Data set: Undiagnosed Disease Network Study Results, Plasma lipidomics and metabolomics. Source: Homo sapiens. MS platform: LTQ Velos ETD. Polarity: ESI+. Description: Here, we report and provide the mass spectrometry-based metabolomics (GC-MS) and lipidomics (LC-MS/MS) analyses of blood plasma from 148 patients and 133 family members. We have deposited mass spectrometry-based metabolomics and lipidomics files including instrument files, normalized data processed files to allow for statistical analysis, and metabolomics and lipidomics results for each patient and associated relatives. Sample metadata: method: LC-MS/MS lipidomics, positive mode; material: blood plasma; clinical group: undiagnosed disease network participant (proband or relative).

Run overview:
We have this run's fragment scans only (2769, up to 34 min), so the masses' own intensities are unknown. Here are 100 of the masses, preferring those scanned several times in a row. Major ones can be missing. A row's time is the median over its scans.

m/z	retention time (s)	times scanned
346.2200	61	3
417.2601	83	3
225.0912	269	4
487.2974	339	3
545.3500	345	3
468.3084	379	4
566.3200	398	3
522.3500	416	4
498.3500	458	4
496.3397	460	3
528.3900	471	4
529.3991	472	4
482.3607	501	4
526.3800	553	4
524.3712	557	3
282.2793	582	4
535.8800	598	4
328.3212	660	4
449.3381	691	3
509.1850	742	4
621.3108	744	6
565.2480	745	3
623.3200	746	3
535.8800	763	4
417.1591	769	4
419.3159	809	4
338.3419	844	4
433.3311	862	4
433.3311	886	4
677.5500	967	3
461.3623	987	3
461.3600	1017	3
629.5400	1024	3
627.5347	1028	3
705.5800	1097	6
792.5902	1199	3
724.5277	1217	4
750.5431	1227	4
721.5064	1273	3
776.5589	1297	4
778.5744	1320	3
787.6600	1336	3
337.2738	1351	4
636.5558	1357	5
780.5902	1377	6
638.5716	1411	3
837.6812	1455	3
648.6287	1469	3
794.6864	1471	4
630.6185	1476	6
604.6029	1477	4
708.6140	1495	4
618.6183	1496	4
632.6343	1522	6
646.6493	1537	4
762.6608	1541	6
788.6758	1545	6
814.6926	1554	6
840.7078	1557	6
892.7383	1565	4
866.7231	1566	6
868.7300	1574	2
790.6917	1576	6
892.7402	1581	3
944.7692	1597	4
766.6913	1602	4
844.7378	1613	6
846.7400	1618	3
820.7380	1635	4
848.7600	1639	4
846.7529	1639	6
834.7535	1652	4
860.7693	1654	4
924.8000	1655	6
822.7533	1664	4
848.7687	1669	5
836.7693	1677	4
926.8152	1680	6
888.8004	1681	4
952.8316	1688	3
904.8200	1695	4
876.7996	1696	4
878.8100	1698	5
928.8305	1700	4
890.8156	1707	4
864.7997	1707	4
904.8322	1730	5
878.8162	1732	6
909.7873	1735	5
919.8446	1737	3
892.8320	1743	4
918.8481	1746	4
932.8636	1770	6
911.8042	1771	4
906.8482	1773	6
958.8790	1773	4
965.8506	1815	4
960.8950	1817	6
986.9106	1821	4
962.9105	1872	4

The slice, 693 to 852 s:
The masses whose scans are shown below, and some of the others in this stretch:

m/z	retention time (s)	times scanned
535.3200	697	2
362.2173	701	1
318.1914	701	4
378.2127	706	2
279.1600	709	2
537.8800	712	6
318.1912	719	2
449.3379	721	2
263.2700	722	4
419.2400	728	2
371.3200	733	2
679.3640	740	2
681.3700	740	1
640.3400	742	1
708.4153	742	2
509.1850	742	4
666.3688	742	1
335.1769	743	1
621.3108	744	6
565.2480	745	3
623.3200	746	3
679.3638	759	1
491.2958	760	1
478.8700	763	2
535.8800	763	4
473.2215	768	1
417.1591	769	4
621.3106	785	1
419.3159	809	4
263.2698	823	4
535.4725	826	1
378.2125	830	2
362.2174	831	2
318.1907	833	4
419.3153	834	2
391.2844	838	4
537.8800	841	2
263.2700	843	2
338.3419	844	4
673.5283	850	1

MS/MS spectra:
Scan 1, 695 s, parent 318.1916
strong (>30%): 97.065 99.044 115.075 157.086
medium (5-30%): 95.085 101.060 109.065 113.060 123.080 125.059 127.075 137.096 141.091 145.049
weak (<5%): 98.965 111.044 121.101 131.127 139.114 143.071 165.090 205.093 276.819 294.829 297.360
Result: C15H28NO6+; most likely C15H24O6 as [M+NH4]+. No structure assigned. (p = 0.87).
Chance of each structure for C15H24O6 [M+NH4]+:
  CC=COC1C(C2COC(C)(C)O2)OC2OC(C)(C)OC21: 0.11
  none of these: 0.89

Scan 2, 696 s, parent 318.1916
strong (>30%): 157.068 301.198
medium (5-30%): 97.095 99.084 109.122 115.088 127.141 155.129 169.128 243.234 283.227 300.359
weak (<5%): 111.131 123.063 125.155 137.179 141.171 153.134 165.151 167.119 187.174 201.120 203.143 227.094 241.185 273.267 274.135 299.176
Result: The ion is C15H28NO6+. This scan alone may not settle the call. Some main peaks are unassigned, so the spectrum may be mixed.

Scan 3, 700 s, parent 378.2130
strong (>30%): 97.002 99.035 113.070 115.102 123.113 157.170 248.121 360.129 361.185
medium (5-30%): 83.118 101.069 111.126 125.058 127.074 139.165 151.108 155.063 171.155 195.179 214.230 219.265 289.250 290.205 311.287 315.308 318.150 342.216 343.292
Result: Fragments with one fitting formula: 157.170 C9H21N2+, 151.108 C5H15N2O3+. No confident formula. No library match.

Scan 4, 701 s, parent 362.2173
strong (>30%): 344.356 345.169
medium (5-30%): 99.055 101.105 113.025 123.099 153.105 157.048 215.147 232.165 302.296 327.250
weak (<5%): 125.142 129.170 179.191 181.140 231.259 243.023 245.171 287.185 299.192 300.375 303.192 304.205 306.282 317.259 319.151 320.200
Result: The ion is C17H32NO7+. This scan alone may not settle the call.

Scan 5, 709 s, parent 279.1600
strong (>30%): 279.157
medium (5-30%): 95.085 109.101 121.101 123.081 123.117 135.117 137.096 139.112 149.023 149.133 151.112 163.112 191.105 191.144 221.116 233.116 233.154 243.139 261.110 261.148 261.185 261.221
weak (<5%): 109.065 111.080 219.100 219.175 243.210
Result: Losses from the precursor: 2 H2O to 243.139, CH2O2 to 233.154. C16H23O4+; most likely C16H22O4 as [M+H]+. No structure assigned. (p = 0.77).
Chance of each structure for C16H22O4 [M+H]+:
  Dibutyl phthalate, CCCCOC(=O)c1ccccc1C(=O)OCCCC: 0.10
  none of these: 0.90

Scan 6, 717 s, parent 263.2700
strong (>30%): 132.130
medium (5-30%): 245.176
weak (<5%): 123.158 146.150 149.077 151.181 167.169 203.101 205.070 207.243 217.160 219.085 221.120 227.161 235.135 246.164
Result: Tentative composition C14H35N2O2+. This scan alone may not settle the call. Some main peaks are unassigned, so the spectrum may be mixed.

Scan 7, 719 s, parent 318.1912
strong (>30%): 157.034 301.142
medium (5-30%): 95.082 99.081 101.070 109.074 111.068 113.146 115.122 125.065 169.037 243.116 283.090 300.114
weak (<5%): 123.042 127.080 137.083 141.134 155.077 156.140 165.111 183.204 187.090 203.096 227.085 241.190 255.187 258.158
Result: The ion is C15H28NO6+. This scan alone may not settle the call. Some main peaks are unassigned, so the spectrum may be mixed.

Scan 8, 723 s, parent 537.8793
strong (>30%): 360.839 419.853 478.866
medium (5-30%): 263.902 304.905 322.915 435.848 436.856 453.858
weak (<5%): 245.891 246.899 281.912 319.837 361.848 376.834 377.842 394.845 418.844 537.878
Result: Likely inorganic or metal-containing ion. (p = 0.80)

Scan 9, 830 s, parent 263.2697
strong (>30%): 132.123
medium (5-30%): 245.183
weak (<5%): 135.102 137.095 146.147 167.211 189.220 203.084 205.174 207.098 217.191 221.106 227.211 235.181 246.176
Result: Tentative composition C14H35N2O2+. This scan alone may not settle the call. Some main peaks are unassigned, so the spectrum may be mixed.

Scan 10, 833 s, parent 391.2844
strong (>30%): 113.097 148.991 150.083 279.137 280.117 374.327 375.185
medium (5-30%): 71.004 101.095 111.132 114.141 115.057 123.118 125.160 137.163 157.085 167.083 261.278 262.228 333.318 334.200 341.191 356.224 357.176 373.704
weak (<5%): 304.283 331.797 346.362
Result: Tentative composition C24H39O4+. Some main peaks are unassigned, so the spectrum may be mixed.

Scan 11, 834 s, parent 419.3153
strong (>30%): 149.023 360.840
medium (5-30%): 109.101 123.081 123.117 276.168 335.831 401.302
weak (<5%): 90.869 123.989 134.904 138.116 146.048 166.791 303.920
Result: C26H43O4+; most likely C26H42O4 as [M+H]+. No structure assigned. (p = 0.86)

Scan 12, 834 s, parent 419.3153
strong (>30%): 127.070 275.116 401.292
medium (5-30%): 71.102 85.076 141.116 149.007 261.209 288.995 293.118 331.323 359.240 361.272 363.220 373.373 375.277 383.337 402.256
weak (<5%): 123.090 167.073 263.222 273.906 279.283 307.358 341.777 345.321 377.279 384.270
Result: Tentative composition C26H43O4+. This scan alone may not settle the call. Some main peaks are unassigned, so the spectrum may be mixed.

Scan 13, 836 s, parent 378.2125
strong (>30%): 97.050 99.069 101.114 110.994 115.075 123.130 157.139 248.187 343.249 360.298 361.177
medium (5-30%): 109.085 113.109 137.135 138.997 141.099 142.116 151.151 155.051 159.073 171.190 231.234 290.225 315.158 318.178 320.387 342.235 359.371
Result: Losses from the precursor: HCl to 342.235. No confident formula. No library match.

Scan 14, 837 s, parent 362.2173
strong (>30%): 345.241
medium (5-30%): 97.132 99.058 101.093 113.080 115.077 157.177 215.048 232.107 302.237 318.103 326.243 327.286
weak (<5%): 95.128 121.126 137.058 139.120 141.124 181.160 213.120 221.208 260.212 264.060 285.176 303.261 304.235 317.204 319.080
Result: The ion is C17H32NO7+. This scan alone may not settle the call.

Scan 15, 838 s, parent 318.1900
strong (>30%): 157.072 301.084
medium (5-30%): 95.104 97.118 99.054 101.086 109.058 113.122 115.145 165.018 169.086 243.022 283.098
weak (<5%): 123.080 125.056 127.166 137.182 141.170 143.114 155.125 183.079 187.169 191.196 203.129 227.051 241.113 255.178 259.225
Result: The ion is C15H28NO6+. This scan alone may not settle the call. Some main peaks are unassigned, so the spectrum may be mixed.

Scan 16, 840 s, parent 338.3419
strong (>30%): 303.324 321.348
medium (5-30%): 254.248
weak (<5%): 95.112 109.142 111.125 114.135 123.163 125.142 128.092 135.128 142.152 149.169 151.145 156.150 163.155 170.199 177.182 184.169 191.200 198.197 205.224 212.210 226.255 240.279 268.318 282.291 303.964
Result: Tentative composition C22H44NO+. This scan alone may not settle the call. Some main peaks are unassigned, so the spectrum may be mixed.

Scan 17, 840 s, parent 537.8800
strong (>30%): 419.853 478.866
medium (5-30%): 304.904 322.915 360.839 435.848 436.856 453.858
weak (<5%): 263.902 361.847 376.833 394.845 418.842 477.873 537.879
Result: Likely inorganic or metal-containing ion. (p = 0.80)

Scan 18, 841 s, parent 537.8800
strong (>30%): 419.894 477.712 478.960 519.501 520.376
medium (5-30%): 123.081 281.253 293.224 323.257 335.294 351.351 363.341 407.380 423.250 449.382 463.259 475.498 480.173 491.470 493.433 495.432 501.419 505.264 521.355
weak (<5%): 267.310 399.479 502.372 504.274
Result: Likely inorganic or metal-containing ion. This scan alone may not settle the call. (p = 0.78)

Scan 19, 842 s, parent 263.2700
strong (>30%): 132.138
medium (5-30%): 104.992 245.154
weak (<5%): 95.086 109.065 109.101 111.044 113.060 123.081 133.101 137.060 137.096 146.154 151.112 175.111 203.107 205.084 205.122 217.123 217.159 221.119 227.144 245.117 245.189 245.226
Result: Tentative composition C14H35N2O2+. (p = 0.74)

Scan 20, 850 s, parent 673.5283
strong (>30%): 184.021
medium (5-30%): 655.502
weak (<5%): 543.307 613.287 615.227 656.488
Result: The ion is C37H74N2O6P+. This scan alone may not settle the call. Some main peaks are unassigned, so the spectrum may be mixed.

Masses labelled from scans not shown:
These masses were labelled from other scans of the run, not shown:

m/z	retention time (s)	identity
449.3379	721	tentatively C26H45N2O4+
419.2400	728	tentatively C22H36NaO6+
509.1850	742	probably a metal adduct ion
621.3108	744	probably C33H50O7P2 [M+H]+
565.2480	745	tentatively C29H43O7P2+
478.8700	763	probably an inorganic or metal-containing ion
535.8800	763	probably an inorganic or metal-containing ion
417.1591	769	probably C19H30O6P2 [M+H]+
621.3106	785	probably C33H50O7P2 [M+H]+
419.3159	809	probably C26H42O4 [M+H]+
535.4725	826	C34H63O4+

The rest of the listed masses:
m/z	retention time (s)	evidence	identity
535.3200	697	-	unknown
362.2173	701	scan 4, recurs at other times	probably C17H32NO7+ (perhaps background, or a peak's tail)
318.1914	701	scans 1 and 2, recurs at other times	probably C15H24O6 [M+NH4]+ (perhaps background, or a peak's tail)
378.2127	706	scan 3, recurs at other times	unknown (perhaps background, or a peak's tail)
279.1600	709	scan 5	probably C16H22O4 [M+H]+
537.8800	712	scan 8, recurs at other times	probably an inorganic or metal-containing ion (perhaps background, or a peak's tail)
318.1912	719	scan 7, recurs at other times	probably C15H28NO6+ (the spectrum may be mixed) (perhaps background, or a peak's tail)
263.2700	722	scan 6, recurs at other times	tentatively C14H35N2O2+ (the spectrum may be mixed) (perhaps background, or a peak's tail)
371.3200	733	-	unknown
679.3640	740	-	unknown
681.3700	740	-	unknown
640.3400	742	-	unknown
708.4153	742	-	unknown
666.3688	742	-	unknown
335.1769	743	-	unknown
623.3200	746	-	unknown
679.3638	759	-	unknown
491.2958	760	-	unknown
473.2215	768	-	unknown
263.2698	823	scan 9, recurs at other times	tentatively C14H35N2O2+ (the spectrum may be mixed) (perhaps background, or a peak's tail)
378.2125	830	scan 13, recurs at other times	unknown (perhaps background, or a peak's tail)
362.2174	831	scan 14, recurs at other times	probably C17H32NO7+ (perhaps background, or a peak's tail)
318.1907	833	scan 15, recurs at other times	probably C15H28NO6+ (the spectrum may be mixed) (perhaps background, or a peak's tail)
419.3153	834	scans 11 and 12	probably C26H42O4 [M+H]+
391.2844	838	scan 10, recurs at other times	tentatively C24H39O4+ (the spectrum may be mixed) (perhaps background, or a peak's tail)
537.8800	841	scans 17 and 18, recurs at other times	probably an inorganic or metal-containing ion (perhaps background, or a peak's tail)
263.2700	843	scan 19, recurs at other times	tentatively C14H35N2O2+ (perhaps background, or a peak's tail)
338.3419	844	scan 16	tentatively C22H44NO+ (the spectrum may be mixed)
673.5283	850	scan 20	probably C37H74N2O6P+ (the spectrum may be mixed)